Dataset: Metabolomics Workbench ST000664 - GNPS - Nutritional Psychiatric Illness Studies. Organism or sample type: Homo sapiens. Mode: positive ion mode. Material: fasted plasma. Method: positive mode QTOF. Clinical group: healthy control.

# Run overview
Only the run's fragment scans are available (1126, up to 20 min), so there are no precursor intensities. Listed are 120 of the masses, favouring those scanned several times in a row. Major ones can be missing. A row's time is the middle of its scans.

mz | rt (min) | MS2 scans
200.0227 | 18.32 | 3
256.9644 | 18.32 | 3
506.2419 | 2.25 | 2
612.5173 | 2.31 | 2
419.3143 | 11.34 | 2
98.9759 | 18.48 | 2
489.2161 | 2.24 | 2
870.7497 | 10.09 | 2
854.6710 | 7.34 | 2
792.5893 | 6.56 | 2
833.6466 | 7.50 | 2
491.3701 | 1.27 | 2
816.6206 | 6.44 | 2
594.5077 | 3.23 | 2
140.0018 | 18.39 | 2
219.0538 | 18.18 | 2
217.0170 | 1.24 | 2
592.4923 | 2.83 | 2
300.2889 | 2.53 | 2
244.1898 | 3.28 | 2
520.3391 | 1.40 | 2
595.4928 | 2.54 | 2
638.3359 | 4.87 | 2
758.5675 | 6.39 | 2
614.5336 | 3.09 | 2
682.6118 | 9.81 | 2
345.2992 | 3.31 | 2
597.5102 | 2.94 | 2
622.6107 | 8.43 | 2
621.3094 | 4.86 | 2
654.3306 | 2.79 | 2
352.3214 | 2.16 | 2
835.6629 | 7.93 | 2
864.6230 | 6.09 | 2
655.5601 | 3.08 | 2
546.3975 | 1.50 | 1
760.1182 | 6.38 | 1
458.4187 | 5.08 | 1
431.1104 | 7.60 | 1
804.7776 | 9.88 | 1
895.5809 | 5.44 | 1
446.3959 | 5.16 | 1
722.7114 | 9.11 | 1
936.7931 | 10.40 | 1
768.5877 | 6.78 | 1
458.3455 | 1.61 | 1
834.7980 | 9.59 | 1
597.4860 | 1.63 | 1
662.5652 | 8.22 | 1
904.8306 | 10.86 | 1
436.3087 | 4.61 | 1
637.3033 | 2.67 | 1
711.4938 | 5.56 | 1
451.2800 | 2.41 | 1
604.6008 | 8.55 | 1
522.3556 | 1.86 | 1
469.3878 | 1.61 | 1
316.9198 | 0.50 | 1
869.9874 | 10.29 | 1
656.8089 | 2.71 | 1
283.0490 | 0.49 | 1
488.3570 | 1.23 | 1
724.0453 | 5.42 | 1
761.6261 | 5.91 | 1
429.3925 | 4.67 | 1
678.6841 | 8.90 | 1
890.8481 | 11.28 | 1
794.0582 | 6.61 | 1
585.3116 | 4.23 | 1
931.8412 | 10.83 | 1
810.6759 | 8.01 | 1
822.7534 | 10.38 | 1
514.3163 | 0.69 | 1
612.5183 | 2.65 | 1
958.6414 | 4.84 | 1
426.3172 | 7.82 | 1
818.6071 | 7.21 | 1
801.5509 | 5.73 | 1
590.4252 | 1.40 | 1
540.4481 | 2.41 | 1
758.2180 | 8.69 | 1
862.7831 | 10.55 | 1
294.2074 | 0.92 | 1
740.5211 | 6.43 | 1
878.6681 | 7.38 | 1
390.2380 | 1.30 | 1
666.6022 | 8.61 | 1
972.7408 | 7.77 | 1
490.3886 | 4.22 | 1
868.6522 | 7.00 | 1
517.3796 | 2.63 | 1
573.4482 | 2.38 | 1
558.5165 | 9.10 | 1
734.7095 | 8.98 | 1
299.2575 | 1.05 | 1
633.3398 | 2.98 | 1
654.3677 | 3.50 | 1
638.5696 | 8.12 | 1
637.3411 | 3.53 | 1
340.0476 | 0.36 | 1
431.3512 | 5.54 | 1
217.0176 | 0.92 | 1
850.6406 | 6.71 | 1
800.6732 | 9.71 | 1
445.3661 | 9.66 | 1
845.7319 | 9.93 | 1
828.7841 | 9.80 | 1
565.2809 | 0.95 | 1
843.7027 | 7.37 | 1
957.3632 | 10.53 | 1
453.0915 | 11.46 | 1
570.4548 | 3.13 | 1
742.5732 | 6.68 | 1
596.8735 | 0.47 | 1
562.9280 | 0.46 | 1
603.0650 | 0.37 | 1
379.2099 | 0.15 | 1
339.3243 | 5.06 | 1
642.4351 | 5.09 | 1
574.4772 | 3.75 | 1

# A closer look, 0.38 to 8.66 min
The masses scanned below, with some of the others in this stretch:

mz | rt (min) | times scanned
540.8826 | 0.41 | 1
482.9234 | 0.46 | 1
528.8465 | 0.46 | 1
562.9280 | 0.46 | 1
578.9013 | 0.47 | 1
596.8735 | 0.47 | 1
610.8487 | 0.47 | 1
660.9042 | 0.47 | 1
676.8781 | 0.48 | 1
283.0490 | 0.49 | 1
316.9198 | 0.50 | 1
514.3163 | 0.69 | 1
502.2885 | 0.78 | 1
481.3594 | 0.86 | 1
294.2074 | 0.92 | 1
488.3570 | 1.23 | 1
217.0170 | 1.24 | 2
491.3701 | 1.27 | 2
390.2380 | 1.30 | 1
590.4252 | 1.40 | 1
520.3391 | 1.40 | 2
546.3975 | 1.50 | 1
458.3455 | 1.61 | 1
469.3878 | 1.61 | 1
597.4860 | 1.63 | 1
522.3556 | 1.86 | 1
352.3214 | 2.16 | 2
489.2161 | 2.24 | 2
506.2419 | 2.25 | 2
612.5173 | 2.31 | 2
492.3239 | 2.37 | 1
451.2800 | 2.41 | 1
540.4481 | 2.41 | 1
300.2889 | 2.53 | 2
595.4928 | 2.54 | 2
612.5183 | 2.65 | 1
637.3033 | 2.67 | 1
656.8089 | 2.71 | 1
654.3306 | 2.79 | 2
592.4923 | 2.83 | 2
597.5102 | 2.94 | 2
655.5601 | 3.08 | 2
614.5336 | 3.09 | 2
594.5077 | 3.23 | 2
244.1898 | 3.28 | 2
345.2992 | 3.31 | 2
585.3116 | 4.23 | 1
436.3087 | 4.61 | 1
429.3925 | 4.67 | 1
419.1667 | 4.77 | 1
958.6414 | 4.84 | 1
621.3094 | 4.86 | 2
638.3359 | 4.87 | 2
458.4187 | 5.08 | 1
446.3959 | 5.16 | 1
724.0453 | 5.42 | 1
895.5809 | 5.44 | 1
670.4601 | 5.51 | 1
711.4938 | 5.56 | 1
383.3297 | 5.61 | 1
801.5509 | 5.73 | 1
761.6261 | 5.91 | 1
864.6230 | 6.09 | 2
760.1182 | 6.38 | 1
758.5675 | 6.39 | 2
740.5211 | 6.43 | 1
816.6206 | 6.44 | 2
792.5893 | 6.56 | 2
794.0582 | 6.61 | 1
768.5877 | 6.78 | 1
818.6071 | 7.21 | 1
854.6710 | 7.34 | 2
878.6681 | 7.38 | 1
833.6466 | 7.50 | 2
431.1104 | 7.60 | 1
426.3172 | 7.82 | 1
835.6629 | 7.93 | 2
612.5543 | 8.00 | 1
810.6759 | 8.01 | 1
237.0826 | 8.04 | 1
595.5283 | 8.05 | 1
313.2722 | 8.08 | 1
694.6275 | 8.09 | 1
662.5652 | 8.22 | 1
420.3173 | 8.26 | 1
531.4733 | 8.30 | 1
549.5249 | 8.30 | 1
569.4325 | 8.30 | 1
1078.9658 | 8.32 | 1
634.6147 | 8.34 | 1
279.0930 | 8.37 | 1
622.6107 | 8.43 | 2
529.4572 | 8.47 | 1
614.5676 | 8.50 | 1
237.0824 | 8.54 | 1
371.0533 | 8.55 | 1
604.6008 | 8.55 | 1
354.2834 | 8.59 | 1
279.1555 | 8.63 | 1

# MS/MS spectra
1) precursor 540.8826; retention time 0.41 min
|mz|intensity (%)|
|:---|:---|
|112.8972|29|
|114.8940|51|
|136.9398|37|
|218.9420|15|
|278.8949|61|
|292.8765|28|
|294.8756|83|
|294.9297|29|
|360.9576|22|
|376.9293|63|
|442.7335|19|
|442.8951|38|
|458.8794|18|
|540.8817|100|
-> Reads as inorganic or metal-containing ion.

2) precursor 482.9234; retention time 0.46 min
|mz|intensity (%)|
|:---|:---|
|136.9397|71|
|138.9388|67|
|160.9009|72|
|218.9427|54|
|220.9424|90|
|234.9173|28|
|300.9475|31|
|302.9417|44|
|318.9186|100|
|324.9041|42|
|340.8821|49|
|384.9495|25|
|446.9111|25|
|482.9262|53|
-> Reads as inorganic or metal-containing ion.

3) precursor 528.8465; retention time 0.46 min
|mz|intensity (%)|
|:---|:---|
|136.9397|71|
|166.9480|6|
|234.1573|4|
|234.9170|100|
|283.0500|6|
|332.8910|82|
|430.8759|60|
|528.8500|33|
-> Reads as inorganic or metal-containing ion.

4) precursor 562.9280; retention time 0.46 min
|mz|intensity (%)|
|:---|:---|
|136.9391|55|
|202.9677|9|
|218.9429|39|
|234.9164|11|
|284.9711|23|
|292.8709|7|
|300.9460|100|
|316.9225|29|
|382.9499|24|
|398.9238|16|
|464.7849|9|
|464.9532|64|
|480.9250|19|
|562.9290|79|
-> Reads as inorganic or metal-containing ion.

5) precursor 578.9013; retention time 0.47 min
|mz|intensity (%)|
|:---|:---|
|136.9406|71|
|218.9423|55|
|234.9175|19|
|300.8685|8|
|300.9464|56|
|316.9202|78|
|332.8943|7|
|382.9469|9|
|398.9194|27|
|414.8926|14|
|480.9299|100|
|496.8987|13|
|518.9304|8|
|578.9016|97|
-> Reads as inorganic or metal-containing ion.

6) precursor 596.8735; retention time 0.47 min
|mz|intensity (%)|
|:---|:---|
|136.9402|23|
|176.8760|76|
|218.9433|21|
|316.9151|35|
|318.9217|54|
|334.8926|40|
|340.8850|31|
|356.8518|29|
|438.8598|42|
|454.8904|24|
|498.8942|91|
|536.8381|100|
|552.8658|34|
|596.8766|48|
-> Reads as inorganic or metal-containing ion.

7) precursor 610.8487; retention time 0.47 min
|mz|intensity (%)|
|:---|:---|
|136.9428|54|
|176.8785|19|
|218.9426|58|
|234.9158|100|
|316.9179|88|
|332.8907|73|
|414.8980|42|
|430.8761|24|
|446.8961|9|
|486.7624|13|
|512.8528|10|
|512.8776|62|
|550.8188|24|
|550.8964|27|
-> Reads as inorganic or metal-containing ion.

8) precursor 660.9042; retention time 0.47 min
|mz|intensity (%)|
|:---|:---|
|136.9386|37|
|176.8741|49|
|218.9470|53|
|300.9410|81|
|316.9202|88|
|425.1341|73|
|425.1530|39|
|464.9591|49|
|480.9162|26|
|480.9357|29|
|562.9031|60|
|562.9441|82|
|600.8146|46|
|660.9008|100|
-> Reads as inorganic or metal-containing ion. A better scan would help confirm this.

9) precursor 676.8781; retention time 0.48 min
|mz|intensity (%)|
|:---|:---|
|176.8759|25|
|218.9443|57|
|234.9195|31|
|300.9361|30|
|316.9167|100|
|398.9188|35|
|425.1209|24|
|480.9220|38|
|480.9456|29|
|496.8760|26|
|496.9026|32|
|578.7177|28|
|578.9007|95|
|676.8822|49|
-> Reads as inorganic or metal-containing ion.

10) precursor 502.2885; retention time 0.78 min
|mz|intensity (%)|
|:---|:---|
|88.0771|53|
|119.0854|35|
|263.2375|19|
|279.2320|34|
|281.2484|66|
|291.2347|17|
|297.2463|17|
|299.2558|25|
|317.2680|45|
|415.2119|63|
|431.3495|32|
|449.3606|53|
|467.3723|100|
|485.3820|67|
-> Small ions: 119.0854 C9H11+, 88.0771 C4H10NO+.

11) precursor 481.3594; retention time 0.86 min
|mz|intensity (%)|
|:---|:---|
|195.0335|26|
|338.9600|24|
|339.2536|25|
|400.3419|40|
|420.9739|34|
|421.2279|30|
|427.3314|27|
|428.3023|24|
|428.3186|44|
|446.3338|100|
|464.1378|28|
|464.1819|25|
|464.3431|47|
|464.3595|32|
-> Mass differences fit 3 H2O to 427.3314.

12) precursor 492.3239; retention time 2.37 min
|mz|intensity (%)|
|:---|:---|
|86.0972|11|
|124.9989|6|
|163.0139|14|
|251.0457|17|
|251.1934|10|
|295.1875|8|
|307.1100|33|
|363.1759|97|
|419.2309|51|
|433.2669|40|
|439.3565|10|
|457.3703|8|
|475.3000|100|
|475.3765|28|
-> Mass differences fit NH3 to 475.3000. Small ions: 86.0972 C5H12N+.

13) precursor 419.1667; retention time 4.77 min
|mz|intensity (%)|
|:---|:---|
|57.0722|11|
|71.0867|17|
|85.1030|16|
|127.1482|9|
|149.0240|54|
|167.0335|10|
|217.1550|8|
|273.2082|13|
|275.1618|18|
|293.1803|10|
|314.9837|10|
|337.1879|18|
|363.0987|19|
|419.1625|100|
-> Small ions: 127.1482 C9H19+, 71.0867 C5H11+.

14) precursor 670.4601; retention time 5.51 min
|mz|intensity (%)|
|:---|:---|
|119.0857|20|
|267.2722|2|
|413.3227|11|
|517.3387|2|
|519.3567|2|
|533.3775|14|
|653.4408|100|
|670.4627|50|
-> Ion C40H64NO7+, likely [M+NH4]+ of C40H60O7; structure open.
Annotated peaks: 119.0857 C9H11+ | 653.4408 C40H61O7+ loss of NH3 | 670.4627 precursor

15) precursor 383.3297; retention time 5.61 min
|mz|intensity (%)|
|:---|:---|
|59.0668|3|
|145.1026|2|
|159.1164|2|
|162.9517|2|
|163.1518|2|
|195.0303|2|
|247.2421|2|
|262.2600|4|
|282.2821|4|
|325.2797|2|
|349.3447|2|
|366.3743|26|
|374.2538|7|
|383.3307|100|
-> Best ion formula, uncertain: C27H43O+. The call may need more than this one scan.

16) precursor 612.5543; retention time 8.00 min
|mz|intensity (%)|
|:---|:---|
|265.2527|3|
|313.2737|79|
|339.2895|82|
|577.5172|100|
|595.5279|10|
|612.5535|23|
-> diacylglycerol; DG 16:0_18:1; C37H70O5; [M+NH4]+. Chain lengths come from the fragments; sn-positions and double-bond positions are open.
Annotated peaks: 313.2737 C19H37O3+ | 339.2895 C21H39O3+ | 577.5172 C37H69O4+ loss of H2O + NH3 | 595.5279 C37H71O5+ loss of NH3 | 612.5535 precursor

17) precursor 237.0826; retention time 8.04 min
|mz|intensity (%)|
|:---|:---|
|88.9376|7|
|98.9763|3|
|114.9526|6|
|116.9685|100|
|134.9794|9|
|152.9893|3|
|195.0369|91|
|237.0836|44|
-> Reads as inorganic or metal-containing ion.

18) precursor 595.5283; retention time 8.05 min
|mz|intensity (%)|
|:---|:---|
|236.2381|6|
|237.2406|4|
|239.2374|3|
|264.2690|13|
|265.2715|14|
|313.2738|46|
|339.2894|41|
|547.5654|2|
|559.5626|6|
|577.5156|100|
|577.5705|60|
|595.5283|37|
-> Comes out with scan 16, and the two masses fit one molecule, C37H70O5, as [M+NH4]+ there and [M+H]+ here. So this ion is probably C37H71O5+.

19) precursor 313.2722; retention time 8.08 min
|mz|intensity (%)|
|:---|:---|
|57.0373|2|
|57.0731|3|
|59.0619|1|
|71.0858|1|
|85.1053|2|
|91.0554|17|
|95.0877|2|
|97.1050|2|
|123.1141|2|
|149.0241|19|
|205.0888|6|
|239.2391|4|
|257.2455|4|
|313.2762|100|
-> Best ion formula, uncertain: C19H37O3+. May be an in-source fragment.

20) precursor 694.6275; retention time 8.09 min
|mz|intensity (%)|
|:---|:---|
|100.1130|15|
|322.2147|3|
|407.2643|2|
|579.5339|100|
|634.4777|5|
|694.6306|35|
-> Best ion formula, uncertain: C43H84NO5+.
Annotated peaks: 100.1130 C6H14N+ | 579.5339 C37H71O4+ loss of C6H13NO | 694.6306 precursor

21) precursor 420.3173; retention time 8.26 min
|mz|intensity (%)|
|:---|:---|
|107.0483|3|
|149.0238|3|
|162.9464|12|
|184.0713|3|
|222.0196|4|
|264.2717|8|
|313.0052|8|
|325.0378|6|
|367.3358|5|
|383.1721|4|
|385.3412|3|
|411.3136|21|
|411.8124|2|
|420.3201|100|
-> No annotation.

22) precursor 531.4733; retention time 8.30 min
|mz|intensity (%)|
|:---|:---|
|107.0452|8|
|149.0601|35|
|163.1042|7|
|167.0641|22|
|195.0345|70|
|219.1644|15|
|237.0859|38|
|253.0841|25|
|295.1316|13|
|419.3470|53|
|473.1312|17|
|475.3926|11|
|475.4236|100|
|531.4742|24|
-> Best ion formula, uncertain: C35H63O3+. A better scan would help confirm this. Some main peaks are unassigned, so the spectrum may be mixed.

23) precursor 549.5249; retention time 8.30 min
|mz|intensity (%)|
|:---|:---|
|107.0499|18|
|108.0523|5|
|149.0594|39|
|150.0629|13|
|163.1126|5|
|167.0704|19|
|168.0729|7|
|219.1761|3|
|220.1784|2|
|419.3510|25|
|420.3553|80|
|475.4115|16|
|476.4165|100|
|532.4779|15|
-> Small ions: 163.1126 C11H15O+, 107.0499 C7H7O+.

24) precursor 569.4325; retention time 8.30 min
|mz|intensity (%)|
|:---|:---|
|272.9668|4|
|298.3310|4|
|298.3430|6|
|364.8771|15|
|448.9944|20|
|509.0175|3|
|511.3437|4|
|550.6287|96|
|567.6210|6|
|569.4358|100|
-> Ion formula C35H62KO3+; adduct and structure open. Another ion of the same compound would help confirm this.

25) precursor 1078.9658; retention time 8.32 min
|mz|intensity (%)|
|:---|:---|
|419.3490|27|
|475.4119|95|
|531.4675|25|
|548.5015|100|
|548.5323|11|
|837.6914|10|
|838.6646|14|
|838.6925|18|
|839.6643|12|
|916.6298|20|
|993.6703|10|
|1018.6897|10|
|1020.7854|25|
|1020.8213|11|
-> Ion formula C70H128NO6+; adduct and structure open. Another ion of the same compound would help confirm this.

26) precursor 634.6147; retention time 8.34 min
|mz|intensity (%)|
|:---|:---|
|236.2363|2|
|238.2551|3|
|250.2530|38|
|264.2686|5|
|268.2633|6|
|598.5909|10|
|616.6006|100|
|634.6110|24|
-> Ion C41H80NO3+, likely [M+H]+ of C41H79NO3; structure open. Class: Sphingolipids.
Annotated peaks: 250.2530 C17H32N+ | 264.2686 C18H34N+ | 268.2633 C17H34NO+ | 598.5909 C41H76NO+ loss of 2 H2O | 616.6006 C41H78NO2+ loss of H2O | 634.6110 precursor

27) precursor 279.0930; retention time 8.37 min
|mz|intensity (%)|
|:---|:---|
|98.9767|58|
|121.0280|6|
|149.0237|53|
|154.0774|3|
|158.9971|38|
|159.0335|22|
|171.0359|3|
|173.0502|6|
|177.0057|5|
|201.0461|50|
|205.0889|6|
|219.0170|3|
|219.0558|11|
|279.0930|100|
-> Ion formula C18H16OP+; adduct and structure open. Some main peaks are unassigned, so the spectrum may be mixed.

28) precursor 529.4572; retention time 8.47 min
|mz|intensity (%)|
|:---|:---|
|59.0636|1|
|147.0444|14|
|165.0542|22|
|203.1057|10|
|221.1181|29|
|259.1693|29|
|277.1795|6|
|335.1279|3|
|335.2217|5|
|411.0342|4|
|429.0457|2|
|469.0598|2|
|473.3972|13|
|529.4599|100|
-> Tentatively CCCCCCCCCCCCCCCCCCOC(=O)C=Cc1cc(C(C)(C)C)c(O)c(C(C)(C)C)c1 or a related isomer (C35H60O3, [M+H]+).
Annotated peaks: 147.0444 C9H7O2+ | 165.0542 C9H9O3+ | 203.1057 C13H15O2+ | 221.1181 C13H17O3+ | 259.1693 C17H23O2+ | 277.1795 C17H25O3+ | 473.3972 C31H53O3+ loss of C4H8 | 529.4599 precursor

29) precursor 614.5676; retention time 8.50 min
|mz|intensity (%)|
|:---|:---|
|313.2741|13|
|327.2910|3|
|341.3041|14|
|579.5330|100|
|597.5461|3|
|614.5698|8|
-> Ion C37H76NO5+, likely [M+NH4]+ of C37H72O5; structure open. Class: Glycerolipids.
Annotated peaks: 313.2741 C19H37O3+ | 341.3041 C21H41O3+ | 579.5330 C37H71O4+ loss of H2O + NH3 | 614.5698 precursor

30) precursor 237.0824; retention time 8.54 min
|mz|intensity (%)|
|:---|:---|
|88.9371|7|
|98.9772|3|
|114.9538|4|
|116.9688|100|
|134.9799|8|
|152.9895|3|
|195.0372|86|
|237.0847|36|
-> Reads as inorganic or metal-containing ion.

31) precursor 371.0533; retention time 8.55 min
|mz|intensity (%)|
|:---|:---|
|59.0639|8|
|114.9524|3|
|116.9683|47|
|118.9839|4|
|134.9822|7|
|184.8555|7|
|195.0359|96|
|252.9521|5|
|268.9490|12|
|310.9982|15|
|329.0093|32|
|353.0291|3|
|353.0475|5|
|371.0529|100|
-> Reads as metal adduct ion.

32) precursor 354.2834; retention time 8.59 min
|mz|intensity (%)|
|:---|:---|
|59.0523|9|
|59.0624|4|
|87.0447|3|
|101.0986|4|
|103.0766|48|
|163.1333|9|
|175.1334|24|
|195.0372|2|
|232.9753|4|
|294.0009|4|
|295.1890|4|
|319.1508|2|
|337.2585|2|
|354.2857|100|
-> Ion C17H40NO6+, likely [M+NH4]+ of C17H36O6; structure open. A better scan would help confirm this.
Chance of each structure for C17H36O6 [M+NH4]+: CCCCOCCOCCOCOCCOCCOCCCC, p=0.13 | something else, p=0.87
Annotated peaks: 87.0447 C4H7O2+ | 103.0766 C5H11O2+ | 163.1333 C8H19O3+ loss of C9H21NO3 | 175.1334 C9H19O3+ | 337.2585 C17H37O6+ loss of NH3 | 354.2857 precursor

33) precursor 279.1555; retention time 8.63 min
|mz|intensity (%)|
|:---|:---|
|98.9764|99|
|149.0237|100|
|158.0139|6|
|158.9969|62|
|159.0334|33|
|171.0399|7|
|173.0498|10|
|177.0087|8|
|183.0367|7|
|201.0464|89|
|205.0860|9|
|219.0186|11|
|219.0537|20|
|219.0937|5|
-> Reads as calcium adduct ion (CaC10H27N2O4+).

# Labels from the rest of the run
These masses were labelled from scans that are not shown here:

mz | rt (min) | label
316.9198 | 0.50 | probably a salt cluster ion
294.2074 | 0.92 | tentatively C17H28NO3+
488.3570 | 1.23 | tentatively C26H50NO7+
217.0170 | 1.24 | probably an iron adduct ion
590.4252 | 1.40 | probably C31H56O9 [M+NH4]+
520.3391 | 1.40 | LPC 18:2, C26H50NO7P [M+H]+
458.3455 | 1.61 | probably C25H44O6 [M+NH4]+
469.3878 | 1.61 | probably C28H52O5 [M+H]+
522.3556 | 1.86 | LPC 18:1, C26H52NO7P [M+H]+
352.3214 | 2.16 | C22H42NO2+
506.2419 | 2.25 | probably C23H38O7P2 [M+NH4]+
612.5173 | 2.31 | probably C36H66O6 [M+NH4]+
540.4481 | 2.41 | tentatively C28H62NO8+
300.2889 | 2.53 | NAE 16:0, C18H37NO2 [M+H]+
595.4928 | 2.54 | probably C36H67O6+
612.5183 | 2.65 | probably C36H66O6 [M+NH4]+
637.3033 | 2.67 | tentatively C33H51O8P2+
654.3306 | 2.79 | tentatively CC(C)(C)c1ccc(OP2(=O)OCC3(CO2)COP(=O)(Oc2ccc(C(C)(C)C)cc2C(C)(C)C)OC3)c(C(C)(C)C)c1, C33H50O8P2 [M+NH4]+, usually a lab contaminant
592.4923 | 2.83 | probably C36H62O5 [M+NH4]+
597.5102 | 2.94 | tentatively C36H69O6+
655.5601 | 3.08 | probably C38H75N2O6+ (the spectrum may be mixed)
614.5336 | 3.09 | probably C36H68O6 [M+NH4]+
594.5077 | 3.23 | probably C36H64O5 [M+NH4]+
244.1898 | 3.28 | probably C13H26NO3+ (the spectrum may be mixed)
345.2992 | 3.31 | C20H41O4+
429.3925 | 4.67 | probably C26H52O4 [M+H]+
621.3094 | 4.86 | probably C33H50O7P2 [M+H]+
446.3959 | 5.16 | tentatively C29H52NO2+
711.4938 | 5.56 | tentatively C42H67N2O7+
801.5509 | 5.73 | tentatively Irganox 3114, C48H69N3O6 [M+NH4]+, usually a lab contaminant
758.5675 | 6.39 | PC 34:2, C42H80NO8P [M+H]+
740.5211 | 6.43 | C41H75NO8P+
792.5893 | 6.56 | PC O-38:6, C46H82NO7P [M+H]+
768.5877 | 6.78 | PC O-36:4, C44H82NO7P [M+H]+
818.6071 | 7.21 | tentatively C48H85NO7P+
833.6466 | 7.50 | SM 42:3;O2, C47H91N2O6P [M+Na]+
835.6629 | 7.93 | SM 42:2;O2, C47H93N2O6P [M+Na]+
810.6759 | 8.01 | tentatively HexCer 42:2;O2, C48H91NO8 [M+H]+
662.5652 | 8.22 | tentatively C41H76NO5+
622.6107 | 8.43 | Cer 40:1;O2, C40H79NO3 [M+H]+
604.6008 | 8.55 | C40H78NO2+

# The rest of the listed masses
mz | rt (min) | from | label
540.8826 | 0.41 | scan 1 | probably an inorganic or metal-containing ion
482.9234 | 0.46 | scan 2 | probably an inorganic or metal-containing ion
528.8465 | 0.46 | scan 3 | probably an inorganic or metal-containing ion
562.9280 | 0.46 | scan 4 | probably an inorganic or metal-containing ion
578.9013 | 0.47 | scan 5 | probably an inorganic or metal-containing ion
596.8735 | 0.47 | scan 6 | probably an inorganic or metal-containing ion
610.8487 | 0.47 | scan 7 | probably an inorganic or metal-containing ion
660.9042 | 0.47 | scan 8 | probably an inorganic or metal-containing ion
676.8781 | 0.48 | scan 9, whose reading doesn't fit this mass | not assigned
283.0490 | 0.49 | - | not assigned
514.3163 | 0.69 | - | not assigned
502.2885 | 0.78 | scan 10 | not assigned
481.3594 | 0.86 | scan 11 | not assigned
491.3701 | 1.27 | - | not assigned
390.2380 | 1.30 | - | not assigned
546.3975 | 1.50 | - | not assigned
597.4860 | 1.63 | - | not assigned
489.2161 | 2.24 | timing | probably [M+H]+ of the molecule that gives 506.2419 (C23H38O7P2)
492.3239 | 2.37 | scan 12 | not assigned
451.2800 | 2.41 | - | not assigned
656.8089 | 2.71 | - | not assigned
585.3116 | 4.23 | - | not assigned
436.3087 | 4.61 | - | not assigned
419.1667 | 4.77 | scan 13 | not assigned
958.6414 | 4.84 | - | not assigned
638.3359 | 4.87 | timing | probably [M+NH4]+ of the molecule that gives 621.3094 (C33H50O7P2)
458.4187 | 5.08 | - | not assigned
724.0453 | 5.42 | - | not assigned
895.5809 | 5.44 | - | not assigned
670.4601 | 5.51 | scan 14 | probably C40H60O7 [M+NH4]+
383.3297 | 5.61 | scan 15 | tentatively C27H43O+
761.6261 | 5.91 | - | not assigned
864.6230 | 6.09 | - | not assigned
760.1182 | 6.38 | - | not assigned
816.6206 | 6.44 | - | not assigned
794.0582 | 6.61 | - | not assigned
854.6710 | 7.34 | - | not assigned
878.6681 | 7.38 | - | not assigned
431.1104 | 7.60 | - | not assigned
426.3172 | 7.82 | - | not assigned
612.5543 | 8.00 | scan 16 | DG 16:0_18:1, C37H70O5 [M+NH4]+
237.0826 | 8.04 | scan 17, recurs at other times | probably an inorganic or metal-containing ion (perhaps background, or a peak's tail)
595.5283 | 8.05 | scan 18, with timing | probably [M+H]+ of the molecule that gives 612.5543 (DG 16:0_18:1)
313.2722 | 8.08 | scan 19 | tentatively C19H37O3+
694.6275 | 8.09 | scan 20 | tentatively C43H84NO5+
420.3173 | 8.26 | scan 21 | not assigned
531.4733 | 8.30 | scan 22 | tentatively C35H63O3+ (the spectrum may be mixed)
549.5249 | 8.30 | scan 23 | not assigned
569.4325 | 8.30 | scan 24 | probably C35H62KO3+
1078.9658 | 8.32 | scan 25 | probably C70H128NO6+
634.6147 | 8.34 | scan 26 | probably C41H79NO3 [M+H]+
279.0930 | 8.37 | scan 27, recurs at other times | probably C18H16OP+ (the spectrum may be mixed) (perhaps background, or a peak's tail)
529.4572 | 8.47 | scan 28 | tentatively CCCCCCCCCCCCCCCCCCOC(=O)C=Cc1cc(C(C)(C)C)c(O)c(C(C)(C)C)c1 or an isomer, C35H60O3 [M+H]+, usually a lab contaminant
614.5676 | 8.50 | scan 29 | probably C37H72O5 [M+NH4]+
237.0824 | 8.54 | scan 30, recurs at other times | probably an inorganic or metal-containing ion (perhaps background, or a peak's tail)
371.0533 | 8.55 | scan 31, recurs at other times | probably a metal adduct ion (perhaps background, or a peak's tail)
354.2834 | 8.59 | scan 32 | probably C17H36O6 [M+NH4]+
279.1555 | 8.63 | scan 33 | probably a calcium adduct ion

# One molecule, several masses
- At 2.25 min, 2 masses probably come from one molecule, C23H38O7P2: 506.2419 [M+NH4]+ and 489.2161 [M+H]+.
- At 4.86 min, 2 masses probably come from one molecule, C33H50O7P2: 621.3094 [M+H]+ and 638.3359 [M+NH4]+.
- At 8.00 min, 2 masses probably come from one molecule, DG 16:0_18:1 (C37H70O5): 612.5543 [M+NH4]+ and 595.5283 [M+H]+.